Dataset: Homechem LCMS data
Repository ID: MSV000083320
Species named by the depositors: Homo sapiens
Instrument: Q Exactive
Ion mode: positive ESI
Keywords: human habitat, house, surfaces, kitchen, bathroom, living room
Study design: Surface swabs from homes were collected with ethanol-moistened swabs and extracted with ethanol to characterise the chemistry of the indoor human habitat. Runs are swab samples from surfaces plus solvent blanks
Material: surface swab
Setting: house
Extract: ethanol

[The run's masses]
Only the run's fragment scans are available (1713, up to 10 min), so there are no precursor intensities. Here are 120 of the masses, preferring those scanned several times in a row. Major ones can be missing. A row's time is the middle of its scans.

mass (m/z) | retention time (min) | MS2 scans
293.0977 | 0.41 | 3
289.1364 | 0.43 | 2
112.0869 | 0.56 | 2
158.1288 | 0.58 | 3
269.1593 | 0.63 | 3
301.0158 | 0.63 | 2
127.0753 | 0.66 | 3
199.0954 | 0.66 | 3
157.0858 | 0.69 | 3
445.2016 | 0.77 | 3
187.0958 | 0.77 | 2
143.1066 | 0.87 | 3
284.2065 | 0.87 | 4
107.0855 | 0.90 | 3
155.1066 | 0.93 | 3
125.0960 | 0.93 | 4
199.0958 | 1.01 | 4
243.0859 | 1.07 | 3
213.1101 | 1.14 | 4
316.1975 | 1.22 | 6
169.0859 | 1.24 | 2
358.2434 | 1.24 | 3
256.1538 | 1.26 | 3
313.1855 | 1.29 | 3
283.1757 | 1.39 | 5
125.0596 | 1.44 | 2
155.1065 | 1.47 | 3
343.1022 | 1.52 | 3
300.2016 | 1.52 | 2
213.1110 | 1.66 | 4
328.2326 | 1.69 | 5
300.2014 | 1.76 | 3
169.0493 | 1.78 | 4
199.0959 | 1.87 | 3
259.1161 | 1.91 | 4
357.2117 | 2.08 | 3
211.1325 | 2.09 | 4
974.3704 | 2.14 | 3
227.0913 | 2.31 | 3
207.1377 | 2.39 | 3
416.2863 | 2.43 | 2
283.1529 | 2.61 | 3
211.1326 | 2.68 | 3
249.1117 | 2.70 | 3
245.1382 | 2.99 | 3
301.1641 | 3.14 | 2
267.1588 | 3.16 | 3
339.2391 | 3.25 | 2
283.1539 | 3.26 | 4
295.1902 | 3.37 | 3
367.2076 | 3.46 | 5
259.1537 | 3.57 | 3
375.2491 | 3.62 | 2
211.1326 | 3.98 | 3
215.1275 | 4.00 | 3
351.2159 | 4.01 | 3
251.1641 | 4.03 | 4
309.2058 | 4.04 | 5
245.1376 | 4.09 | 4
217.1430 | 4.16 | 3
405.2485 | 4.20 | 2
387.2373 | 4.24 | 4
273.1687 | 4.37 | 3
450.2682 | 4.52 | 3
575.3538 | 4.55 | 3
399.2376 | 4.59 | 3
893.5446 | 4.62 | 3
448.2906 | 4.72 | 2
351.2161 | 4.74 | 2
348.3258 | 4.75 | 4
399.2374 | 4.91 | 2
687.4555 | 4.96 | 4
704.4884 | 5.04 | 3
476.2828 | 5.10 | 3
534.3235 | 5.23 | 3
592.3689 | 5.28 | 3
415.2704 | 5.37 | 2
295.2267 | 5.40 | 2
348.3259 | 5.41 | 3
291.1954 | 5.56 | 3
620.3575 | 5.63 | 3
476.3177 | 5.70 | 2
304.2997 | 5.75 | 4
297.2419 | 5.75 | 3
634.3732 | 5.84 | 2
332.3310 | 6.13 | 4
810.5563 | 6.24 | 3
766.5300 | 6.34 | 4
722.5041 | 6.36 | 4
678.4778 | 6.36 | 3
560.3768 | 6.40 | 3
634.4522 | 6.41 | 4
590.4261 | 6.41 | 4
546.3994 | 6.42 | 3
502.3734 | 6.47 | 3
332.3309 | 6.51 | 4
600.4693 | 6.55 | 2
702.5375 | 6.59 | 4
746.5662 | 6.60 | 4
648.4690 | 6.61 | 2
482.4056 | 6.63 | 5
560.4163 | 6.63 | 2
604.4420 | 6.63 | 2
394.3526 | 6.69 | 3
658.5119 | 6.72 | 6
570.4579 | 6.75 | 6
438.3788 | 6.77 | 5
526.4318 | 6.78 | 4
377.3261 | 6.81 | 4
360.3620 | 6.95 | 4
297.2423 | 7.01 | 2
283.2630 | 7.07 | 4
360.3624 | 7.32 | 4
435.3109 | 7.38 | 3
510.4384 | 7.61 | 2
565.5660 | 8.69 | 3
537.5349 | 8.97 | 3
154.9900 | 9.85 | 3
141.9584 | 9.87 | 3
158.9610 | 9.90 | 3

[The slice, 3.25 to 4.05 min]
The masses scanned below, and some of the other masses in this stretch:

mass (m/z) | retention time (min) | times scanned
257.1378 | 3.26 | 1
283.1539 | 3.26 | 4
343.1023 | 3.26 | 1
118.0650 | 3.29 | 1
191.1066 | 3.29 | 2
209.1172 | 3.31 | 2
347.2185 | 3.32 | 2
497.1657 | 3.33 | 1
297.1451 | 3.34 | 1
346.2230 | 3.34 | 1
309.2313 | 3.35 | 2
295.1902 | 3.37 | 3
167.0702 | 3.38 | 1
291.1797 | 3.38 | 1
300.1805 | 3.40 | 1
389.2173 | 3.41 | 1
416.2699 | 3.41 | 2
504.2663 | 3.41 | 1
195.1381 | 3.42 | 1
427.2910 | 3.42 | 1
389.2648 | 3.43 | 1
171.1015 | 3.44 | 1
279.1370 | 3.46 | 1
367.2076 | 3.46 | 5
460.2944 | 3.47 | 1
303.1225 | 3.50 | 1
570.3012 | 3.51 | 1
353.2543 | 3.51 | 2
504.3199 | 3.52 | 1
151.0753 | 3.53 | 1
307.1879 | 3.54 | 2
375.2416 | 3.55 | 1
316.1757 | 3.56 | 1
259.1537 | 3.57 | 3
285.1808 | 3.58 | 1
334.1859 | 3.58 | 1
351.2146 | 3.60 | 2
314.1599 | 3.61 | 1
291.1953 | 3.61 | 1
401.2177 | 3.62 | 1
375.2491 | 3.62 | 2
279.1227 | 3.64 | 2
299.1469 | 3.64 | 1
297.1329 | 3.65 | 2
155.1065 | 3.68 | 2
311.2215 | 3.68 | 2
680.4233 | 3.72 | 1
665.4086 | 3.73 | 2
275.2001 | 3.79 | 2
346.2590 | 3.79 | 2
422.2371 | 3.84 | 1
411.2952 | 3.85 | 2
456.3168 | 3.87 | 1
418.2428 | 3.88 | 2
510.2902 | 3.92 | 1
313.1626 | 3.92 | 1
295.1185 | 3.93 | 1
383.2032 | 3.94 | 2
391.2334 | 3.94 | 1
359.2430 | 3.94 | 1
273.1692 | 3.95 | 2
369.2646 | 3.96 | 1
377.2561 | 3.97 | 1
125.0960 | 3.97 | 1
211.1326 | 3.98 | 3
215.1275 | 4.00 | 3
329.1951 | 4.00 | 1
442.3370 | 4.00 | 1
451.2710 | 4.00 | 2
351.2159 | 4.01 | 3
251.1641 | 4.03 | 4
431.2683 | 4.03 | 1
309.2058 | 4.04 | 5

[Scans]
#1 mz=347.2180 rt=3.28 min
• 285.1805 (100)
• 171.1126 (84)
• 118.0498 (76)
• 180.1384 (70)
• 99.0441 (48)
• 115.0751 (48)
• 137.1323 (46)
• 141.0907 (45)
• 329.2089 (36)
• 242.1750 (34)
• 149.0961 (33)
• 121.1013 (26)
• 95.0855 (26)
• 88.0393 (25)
Ion formula probably C16H31N2O6+.
Candidates for C16H30N2O6 [M+H]+, with the chance of each:
  CC1(C)CC(NC(=O)OCCO)CC(C)(CNC(=O)OCCO)C1 (0.43)
  none of these (0.57)
Fragment ions:
  88.0393: C3H6NO2+
  95.0855: C7H11+
  99.0441: C5H7O2+
  115.0751: C6H11O2+
  118.0498: C4H8NO3+
  121.1013: C9H13+
  137.1323: C10H17+
  141.0907: C8H13O2+
  149.0961: C10H13O+
  171.1126: C8H15N2O2+ (loss of C8H16O4)
  180.1384: C11H18NO+ (loss of C5H13NO5)
  242.1750: C13H24NO3+ (loss of C3H7NO3)
  285.1805: C14H25N2O4+ (loss of C2H6O2)

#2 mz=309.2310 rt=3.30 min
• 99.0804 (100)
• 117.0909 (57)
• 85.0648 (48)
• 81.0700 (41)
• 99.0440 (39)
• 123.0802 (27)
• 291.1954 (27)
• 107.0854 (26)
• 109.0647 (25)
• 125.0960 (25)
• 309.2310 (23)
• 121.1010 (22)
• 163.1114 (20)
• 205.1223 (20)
Fragments with one fitting formula: 121.1010 C9H13+, 117.0909 C6H13O2+, 109.0647 C7H9O+, 107.0854 C8H11+, 99.0804 C6H11O+, 99.0440 C5H7O2+, 85.0648 C5H9O+, 81.0700 C6H9+.

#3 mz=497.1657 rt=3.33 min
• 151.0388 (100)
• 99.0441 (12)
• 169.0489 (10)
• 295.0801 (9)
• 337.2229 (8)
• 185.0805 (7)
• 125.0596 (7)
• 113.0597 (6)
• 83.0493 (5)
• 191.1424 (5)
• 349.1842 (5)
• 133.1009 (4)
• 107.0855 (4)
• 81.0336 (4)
[M+H]+ of C23H28O12; a weak lead is COc1cc(C(=O)OCC2OC(Oc3cc(OC)c(OC)c(OC)c3)C(O)C(O)C2O)ccc1O or something close to it. Likely class: Tannins.
Fragment ions:
  83.0493: C5H7O+
  99.0441: C5H7O2+
  107.0855: C8H11+
  113.0597: C6H9O2+
  125.0596: C7H9O2+
  133.1009: C10H13+
  151.0388: C8H7O3+
  169.0489: C8H9O4+
  185.0805: C9H13O4+
  191.1424: C13H19O+
  295.0801: C14H15O7+

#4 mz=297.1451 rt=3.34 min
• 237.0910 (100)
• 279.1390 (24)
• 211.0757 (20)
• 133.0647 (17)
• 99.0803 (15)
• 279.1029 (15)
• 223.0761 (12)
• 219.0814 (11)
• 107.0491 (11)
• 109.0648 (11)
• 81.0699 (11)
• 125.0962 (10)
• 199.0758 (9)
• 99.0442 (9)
Fragments with one fitting formula: 109.0648 C7H9O+, 107.0491 C7H7O+, 99.0803 C6H11O+, 99.0442 C5H7O2+, 81.0699 C6H9+.

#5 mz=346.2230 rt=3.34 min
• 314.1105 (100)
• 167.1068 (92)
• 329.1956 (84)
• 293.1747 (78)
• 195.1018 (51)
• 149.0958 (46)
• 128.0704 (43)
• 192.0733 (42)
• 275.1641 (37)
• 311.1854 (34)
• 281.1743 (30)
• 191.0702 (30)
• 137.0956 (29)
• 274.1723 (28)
Ion formula probably C17H32NO6+.
Fragment ions:
  137.0956: C9H13O+
  149.0958: C10H13O+
  167.1068: C10H15O2+ (loss of C7H17NO4)
  275.1641: C17H23O3+
  281.1743: C16H25O4+
  293.1747: C17H25O4+ (loss of 2 H2O + NH3)
  311.1854: C17H27O5+ (loss of H2O + NH3)
  329.1956: C17H29O6+ (loss of NH3)

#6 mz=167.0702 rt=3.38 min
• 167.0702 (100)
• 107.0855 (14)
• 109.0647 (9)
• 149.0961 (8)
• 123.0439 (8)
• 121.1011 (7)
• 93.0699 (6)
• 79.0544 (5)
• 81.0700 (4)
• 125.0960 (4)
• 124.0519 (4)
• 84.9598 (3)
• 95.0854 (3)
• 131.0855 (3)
C9H11O3+; most likely C9H10O3 as [M+H]+. No structure assigned.
Fragment ions:
  79.0544: C6H7+ (loss of C3H4O3)
  81.0700: C6H9+ (loss of C3H2O3)
  93.0699: C7H9+ (loss of C2H2O3)
  95.0854: C7H11+ (loss of C2O3)
  109.0647: C7H9O+ (loss of C2H2O2)
  123.0439: C7H7O2+ (loss of C2H4O)
  124.0519: C7H8O2+•
  167.0702: precursor

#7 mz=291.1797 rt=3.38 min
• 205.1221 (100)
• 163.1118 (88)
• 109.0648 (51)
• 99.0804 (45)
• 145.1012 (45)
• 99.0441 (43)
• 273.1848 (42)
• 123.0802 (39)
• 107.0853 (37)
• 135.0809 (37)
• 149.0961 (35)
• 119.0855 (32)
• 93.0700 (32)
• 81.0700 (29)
Ion formula probably C14H27O6+. This scan alone may not settle the call.
Fragment ions:
  81.0700: C6H9+
  93.0700: C7H9+
  99.0441: C5H7O2+ (loss of C9H20O4)
  99.0804: C6H11O+ (loss of C8H16O5)
  107.0853: C8H11+
  109.0648: C7H9O+
  119.0855: C9H11+
  123.0802: C8H11O+
  145.1012: C11H13+
  149.0961: C10H13O+
  163.1118: C11H15O+
  205.1221: C13H17O2+

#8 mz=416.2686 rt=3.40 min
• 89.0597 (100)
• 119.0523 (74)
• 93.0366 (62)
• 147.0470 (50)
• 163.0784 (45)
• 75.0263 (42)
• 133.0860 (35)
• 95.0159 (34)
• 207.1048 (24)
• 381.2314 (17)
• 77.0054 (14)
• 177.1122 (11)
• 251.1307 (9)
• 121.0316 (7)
Neutral losses: H2O + NH3 to 381.2314. Fragments with one fitting formula: 133.0860 C6H13O3+, 89.0597 C4H9O2+.

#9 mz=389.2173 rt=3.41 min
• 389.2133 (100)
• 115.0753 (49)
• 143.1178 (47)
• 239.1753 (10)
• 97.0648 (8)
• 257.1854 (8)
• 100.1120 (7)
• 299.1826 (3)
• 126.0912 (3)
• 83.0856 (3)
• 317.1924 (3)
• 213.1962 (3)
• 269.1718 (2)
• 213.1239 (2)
Formula candidates: C20H29N4O4+ 0.17. Fragments with one fitting formula: 143.1178 C7H15N2O+, 126.0912 C7H12NO+, 115.0753 C6H11O2+, 100.1120 C6H14N+, 97.0648 C6H9O+, 83.0856 C6H11+.

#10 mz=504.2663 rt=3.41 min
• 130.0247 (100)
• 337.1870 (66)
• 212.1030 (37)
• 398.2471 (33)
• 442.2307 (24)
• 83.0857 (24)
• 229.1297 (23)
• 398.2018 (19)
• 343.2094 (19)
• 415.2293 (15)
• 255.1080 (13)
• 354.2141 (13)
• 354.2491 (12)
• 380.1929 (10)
Fragments with one fitting formula: 83.0857 C6H11+.

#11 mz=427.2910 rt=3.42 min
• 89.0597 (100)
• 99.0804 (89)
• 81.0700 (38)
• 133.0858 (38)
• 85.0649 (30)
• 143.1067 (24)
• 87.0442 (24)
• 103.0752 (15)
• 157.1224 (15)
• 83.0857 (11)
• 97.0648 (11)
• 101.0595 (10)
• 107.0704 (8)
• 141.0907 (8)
C20H43O9+; most likely C20H42O9 as [M+H]+. No structure assigned. Likely class: Organooxygen compounds. This scan alone may not settle the call.
Fragment ions:
  81.0700: C6H9+
  83.0857: C6H11+
  85.0649: C5H9O+
  87.0442: C4H7O2+
  89.0597: C4H9O2+
  97.0648: C6H9O+
  99.0804: C6H11O+
  101.0595: C5H9O2+
  103.0752: C5H11O2+
  107.0704: C4H11O3+
  133.0858: C6H13O3+
  141.0907: C8H13O2+
  143.1067: C8H15O2+
  157.1224: C9H17O2+

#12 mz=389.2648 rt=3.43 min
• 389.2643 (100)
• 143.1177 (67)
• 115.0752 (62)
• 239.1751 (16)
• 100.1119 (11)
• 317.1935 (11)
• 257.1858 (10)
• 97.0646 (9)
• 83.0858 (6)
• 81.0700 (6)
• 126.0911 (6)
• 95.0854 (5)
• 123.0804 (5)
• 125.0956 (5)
Formula candidates: C19H37N2O6+ 0.38. Fragments with one fitting formula: 143.1177 C7H15N2O+, 126.0911 C7H12NO+, 123.0804 C8H11O+, 115.0752 C6H11O2+, 100.1119 C6H14N+, 97.0646 C6H9O+, 95.0854 C7H11+, 83.0858 C6H11+, 81.0700 C6H9+.

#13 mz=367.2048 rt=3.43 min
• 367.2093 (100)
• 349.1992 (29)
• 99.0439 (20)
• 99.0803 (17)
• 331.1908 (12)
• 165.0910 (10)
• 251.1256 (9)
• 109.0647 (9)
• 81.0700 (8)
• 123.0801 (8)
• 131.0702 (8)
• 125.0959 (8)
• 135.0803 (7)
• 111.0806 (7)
Fragments with one fitting formula: 131.0702 C6H11O3+, 123.0801 C8H11O+, 111.0806 C7H11O+, 109.0647 C7H9O+, 99.0803 C6H11O+, 99.0439 C5H7O2+, 81.0700 C6H9+.

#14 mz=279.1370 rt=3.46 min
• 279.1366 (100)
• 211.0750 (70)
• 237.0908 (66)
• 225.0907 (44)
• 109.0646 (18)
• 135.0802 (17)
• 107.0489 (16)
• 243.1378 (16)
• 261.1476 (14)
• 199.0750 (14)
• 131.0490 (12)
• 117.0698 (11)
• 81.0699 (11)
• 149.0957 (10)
Ion formula probably C19H19O2+.
Candidates, with the chance of each:
  Oc1ccc2cc1Oc1ccc(cc1)CCC(O)CCC=C2 as [M+H-H2O]+ (in silico) (0.05)
  Oc1ccc2cc1Oc1ccc(cc1)CCC=CC=CC2 as [M+H]+ (0.04)
  Oc1ccc2cc1Oc1ccc(cc1)CCC=CC(O)CC2 as [M+H-H2O]+ (0.03)
  none of these (0.88)
Fragment ions:
  81.0699: C6H9+ (loss of C13H10O2)
  107.0489: C7H7O+ (loss of C12H12O)
  109.0646: C7H9O+ (loss of C12H10O)
  117.0698: C9H9+ (loss of C10H10O2)
  131.0490: C9H7O+ (loss of C10H12O)
  149.0957: C10H13O+ (loss of C9H6O)
  199.0750: C13H11O2+ (loss of C6H8)
  211.0750: C14H11O2+ (loss of C5H8)
  225.0907: C15H13O2+ (loss of C4H6)
  237.0908: C16H13O2+ (loss of C3H6)
  279.1366: precursor

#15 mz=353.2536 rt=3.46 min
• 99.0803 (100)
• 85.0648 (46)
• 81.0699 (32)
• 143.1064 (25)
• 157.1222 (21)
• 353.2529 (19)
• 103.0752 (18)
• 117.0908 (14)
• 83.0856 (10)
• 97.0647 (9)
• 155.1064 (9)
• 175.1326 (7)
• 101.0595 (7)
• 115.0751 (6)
C17H37O7+; most likely C17H36O7 as [M+H]+. No structure assigned. This scan alone may not settle the call.
Candidates for C17H36O7 [M+H]+, with the chance of each:
  CC(O)COC(C)COC(C)COC(C)COC(C)COCCO (in silico) (0.05)
  CC(CO)OCC(C)OCC(C)OCC(C)OCC(C)OCCO (in silico) (0.05)
  none of these (0.90)
Fragment ions:
  81.0699: C6H9+
  83.0856: C6H11+
  85.0648: C5H9O+
  97.0647: C6H9O+
  99.0803: C6H11O+
  101.0595: C5H9O2+
  103.0752: C5H11O2+
  115.0751: C6H11O2+
  117.0908: C6H13O2+
  143.1064: C8H15O2+
  155.1064: C9H15O2+
  157.1222: C9H17O2+
  175.1326: C9H19O3+ (loss of C8H18O4)
  353.2529: precursor

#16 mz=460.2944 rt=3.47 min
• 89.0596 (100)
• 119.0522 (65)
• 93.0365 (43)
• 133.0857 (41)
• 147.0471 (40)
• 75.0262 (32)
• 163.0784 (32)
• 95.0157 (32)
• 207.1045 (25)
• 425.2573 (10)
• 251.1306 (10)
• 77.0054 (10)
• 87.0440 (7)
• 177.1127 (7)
Neutral losses: H2O + NH3 to 425.2573. Fragments with one fitting formula: 133.0857 C6H13O3+, 89.0596 C4H9O2+, 87.0440 C4H7O2+.

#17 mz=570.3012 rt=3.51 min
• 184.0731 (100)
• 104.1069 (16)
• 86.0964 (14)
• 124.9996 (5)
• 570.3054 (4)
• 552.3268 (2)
Formula candidates: C23H50NNaO11P+ 0.50. The first would be C23H50NO11P as [M+Na]+. Assuming C23H50NNaO11P+: assigned product ions: 104.1069 C5H14NO+, 86.0964 C5H12N+.

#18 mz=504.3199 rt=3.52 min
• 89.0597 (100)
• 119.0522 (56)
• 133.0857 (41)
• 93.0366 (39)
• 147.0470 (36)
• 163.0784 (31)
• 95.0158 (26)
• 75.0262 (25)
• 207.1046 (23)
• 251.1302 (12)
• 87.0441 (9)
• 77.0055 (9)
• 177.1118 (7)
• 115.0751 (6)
Fragments with one fitting formula: 133.0857 C6H13O3+, 115.0751 C6H11O2+, 89.0597 C4H9O2+, 87.0441 C4H7O2+.

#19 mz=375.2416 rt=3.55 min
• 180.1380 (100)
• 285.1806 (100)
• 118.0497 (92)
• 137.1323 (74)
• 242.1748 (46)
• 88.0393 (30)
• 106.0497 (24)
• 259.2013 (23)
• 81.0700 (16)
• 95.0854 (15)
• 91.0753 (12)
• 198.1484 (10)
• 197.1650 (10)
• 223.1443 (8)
Fragments with one fitting formula: 137.1323 C10H17+, 118.0497 C4H8NO3+, 106.0497 C3H8NO3+, 95.0854 C7H11+, 91.0753 C4H11O2+, 88.0393 C3H6NO2+, 81.0700 C6H9+.

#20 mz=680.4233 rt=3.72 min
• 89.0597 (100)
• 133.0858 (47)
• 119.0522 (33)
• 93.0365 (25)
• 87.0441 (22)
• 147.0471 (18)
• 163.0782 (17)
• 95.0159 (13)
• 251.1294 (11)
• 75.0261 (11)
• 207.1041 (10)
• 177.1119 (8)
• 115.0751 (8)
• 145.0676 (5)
Fragments with one fitting formula: 133.0858 C6H13O3+, 115.0751 C6H11O2+, 89.0597 C4H9O2+, 87.0441 C4H7O2+.

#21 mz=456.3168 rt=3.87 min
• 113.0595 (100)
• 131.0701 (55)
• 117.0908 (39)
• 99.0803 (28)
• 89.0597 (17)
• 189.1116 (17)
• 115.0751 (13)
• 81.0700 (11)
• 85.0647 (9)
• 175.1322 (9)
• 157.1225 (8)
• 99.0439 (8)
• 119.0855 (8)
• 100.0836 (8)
C21H46NO9+; most likely C21H42O9 as [M+NH4]+. No structure assigned. This scan alone may not settle the call.
Fragment ions:
  81.0700: C6H9+
  85.0647: C5H9O+
  89.0597: C4H9O2+
  99.0439: C5H7O2+
  99.0803: C6H11O+
  113.0595: C6H9O2+
  115.0751: C6H11O2+
  117.0908: C6H13O2+
  119.0855: C9H11+
  131.0701: C6H11O3+
  157.1225: C9H17O2+
  175.1322: C9H19O3+
  189.1116: C9H17O4+

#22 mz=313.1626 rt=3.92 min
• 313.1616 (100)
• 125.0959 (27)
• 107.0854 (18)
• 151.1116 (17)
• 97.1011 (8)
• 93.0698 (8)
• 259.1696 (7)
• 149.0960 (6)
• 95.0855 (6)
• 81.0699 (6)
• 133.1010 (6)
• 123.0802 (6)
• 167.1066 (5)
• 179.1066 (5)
Fragments with one fitting formula: 151.1116 C10H15O+, 149.0960 C10H13O+, 133.1010 C10H13+, 123.0802 C8H11O+, 107.0854 C8H11+, 97.1011 C7H13+, 95.0855 C7H11+, 93.0698 C7H9+, 81.0699 C6H9+.

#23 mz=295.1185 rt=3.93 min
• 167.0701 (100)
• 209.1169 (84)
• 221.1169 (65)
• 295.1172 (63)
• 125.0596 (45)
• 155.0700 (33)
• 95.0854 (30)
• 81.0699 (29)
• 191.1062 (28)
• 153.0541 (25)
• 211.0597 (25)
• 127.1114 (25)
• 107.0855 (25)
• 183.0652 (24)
Ion formula probably C15H19O6+.
Candidates for C15H18O6 [M+H]+, with the chance of each:
  Tutin, C=C(C)C1C2OC(=O)C1C1(O)C3OC3C3(CO3)C1(C)C2O (0.12)
  Corianin, C=C(C)C1C2OC(=O)C1C1(O)C3OC3C3(O)COC2C31C (0.04)
  none of these (0.84)
Fragment ions:
  81.0699: C6H9+
  95.0854: C7H11+
  107.0855: C8H11+ (loss of C7H8O6)
  125.0596: C7H9O2+ (loss of C8H10O4)
  127.1114: C8H15O+ (loss of C7H4O5)
  153.0541: C8H9O3+ (loss of C7H10O3)
  155.0700: C8H11O3+ (loss of C7H8O3)
  167.0701: C9H11O3+ (loss of C6H8O3)
  183.0652: C9H11O4+ (loss of C6H8O2)
  191.1062: C12H15O2+ (loss of C3H4O4)
  209.1169: C12H17O3+ (loss of C3H2O3)
  211.0597: C10H11O5+ (loss of C5H8O)
  221.1169: C13H17O3+ (loss of C2H2O3)
  295.1172: precursor

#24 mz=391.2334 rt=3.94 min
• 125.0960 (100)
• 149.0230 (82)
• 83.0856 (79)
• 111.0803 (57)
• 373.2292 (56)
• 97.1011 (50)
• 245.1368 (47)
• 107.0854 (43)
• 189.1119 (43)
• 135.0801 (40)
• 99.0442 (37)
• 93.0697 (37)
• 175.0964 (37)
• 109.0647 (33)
Ion formula probably C19H35O8+.
Fragment ions:
  83.0856: C6H11+
  93.0697: C7H9+
  97.1011: C7H13+
  99.0442: C5H7O2+
  107.0854: C8H11+
  109.0647: C7H9O+
  111.0803: C7H11O+
  149.0230: C8H5O3+
  175.0964: C8H15O4+
  189.1119: C9H17O4+

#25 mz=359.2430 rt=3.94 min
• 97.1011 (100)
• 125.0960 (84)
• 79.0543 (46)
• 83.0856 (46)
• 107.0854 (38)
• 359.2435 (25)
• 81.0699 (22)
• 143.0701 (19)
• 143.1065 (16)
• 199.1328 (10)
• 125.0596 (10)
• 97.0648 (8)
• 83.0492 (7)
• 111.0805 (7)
Ion formula probably C19H35O6+. This spectrum alone may not be enough to confirm it.
Fragment ions:
  79.0543: C6H7+
  81.0699: C6H9+
  83.0492: C5H7O+
  83.0856: C6H11+
  97.0648: C6H9O+
  97.1011: C7H13+
  107.0854: C8H11+
  111.0805: C7H11O+
  125.0596: C7H9O2+
  143.0701: C7H11O3+
  143.1065: C8H15O2+
  199.1328: C11H19O3+ (loss of C8H16O3)
  359.2435: precursor

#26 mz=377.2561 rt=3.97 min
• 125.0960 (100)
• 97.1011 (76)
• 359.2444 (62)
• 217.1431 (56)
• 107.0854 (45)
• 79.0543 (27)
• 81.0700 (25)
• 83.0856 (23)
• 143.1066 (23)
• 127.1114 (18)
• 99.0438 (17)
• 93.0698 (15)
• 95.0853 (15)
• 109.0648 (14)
Formula candidates: C18H38N2O4P+ 0.37; C23H34N2NaO+ 0.09. Fragments with one fitting formula: 143.1066 C8H15O2+, 127.1114 C8H15O+, 109.0648 C7H9O+, 107.0854 C8H11+, 99.0438 C5H7O2+, 97.1011 C7H13+, 95.0853 C7H11+, 93.0698 C7H9+, 83.0856 C6H11+, 81.0700 C6H9+, 79.0543 C6H7+.

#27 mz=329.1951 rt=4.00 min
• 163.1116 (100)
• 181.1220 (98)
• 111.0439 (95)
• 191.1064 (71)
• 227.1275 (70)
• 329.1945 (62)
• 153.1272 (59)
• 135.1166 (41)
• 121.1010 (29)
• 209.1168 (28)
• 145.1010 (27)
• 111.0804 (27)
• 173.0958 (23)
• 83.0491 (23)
Ion formula probably C17H29O6+. This spectrum alone may not be enough to confirm it.
Fragment ions:
  83.0491: C5H7O+
  111.0439: C6H7O2+
  111.0804: C7H11O+
  121.1010: C9H13+
  135.1166: C10H15+ (loss of C7H14O6)
  145.1010: C11H13+
  153.1272: C10H17O+ (loss of C7H12O5)
  163.1116: C11H15O+ (loss of C6H14O5)
  173.0958: C12H13O+
  181.1220: C11H17O2+ (loss of C6H12O4)
  209.1168: C12H17O3+ (loss of C5H12O3)
  227.1275: C12H19O4+ (loss of C5H10O2)
  329.1945: precursor

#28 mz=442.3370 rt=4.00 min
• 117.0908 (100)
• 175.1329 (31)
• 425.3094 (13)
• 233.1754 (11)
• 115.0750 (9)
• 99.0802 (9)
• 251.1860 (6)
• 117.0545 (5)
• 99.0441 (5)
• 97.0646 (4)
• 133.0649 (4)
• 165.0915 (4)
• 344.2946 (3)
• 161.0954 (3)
[M+NH4]+ of C21H44O8; probably PPG (7), CC(O)COC(C)COC(C)COC(C)COC(C)COC(C)COC(C)CO or a near isomer.
Candidates for C21H44O8 [M+NH4]+, with the chance of each:
  PPG (7), CC(O)COC(C)COC(C)COC(C)COC(C)COC(C)COC(C)CO (0.42)
  OCCCOCCCOCCCOCCCOCCCOCCCOCCCO (0.10)
  CC(O)COCC(C)OCC(C)OCC(C)OCC(C)OCC(C)OCC(C)O (0.07)
  none of these (0.41)
Fragment ions:
  97.0646: C6H9O+
  99.0441: C5H7O2+
  99.0802: C6H11O+
  115.0750: C6H11O2+
  117.0545: C5H9O3+
  117.0908: C6H13O2+
  175.1329: C9H19O3+
  233.1754: C12H25O4+
  251.1860: C12H27O5+ (loss of C9H21NO3)
  425.3094: C21H45O8+ (loss of NH3)

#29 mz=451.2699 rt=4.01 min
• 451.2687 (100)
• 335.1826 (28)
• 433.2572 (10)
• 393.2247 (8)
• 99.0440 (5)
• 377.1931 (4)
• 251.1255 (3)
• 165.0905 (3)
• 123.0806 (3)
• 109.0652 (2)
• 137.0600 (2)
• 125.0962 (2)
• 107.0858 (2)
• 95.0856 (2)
Fragments with one fitting formula: 137.0600 C8H9O2+, 123.0806 C8H11O+, 109.0652 C7H9O+, 107.0858 C8H11+, 99.0440 C5H7O2+, 95.0856 C7H11+.

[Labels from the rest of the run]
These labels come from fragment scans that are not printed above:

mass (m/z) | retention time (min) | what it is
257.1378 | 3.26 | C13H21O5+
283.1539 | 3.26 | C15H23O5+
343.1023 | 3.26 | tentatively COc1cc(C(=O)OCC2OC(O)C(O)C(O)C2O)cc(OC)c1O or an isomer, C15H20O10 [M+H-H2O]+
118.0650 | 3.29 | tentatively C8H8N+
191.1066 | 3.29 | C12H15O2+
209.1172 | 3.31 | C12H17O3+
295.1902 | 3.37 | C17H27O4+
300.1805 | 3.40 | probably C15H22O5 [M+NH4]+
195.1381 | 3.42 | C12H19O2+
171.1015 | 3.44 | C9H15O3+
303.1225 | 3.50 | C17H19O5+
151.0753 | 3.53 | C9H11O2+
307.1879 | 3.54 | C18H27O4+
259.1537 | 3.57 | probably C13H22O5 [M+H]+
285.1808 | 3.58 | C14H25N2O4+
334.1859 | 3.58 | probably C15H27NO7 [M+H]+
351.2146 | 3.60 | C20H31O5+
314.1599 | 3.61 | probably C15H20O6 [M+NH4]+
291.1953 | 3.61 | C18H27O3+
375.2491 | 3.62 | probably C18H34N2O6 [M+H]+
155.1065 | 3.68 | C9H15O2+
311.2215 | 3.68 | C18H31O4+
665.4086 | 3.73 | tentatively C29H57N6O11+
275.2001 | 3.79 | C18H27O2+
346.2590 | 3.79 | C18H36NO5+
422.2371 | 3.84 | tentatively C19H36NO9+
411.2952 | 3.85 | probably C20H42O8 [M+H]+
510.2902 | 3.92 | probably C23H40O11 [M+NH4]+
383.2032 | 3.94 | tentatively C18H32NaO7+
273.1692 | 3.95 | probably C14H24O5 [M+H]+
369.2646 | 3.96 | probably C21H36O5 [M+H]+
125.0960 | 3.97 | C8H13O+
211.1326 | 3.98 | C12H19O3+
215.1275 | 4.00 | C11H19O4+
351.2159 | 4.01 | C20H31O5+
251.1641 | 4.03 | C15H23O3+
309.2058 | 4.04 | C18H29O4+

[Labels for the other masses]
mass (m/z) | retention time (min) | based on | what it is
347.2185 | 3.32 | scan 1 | tentatively C16H31N2O6+
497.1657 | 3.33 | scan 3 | tentatively COc1cc(C(=O)OCC2OC(Oc3cc(OC)c(OC)c(OC)c3)C(O)C(O)C2O)ccc1O or an isomer, C23H28O12 [M+H]+
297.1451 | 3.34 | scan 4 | unassigned
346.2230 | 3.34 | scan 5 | tentatively C17H32NO6+
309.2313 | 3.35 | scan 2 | unassigned
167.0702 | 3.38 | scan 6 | probably C9H10O3 [M+H]+
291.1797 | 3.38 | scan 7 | tentatively C14H27O6+
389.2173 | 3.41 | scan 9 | unassigned
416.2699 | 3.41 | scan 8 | unassigned
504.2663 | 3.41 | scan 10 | unassigned
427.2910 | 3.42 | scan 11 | probably C20H42O9 [M+H]+, in a PEG-type series, so probably a contaminant
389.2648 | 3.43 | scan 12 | unassigned
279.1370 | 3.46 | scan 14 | tentatively C19H19O2+
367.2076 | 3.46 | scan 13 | unassigned
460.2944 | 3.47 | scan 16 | unassigned
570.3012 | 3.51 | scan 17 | unassigned
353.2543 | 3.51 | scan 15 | probably C17H36O7 [M+H]+
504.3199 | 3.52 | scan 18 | unassigned
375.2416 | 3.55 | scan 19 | unassigned
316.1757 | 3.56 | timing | probably [M+H-H2O]+ of the molecule that gives 334.1859 (C15H27NO7)
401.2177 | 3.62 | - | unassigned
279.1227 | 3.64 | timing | probably [M+H-H2O]+ of the molecule that gives 314.1599 (C15H20O6)
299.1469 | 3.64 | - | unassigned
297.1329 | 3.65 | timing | probably [M+H]+ of the molecule that gives 314.1599 (C15H20O6)
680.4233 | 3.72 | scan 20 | unassigned
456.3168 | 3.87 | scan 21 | probably C21H42O9 [M+NH4]+
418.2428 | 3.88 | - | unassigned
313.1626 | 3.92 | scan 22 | unassigned
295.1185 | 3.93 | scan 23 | tentatively C15H19O6+
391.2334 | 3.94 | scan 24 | tentatively C19H35O8+
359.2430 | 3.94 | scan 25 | tentatively C19H35O6+
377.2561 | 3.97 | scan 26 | unassigned
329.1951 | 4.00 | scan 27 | tentatively C17H29O6+
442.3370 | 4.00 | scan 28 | likely PPG (7) or an isomer, C21H44O8 [M+NH4]+, usually a lab contaminant
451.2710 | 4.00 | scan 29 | unassigned
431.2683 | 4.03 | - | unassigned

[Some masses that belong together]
- At 3.58 min, 2 masses probably come from one molecule, C15H27NO7: 334.1859 [M+H]+ and 316.1757 [M+H-H2O]+.
- At 3.61 min, 3 masses probably come from one molecule, C15H20O6: 314.1599 [M+NH4]+, 297.1329 [M+H]+ and 279.1227 [M+H-H2O]+.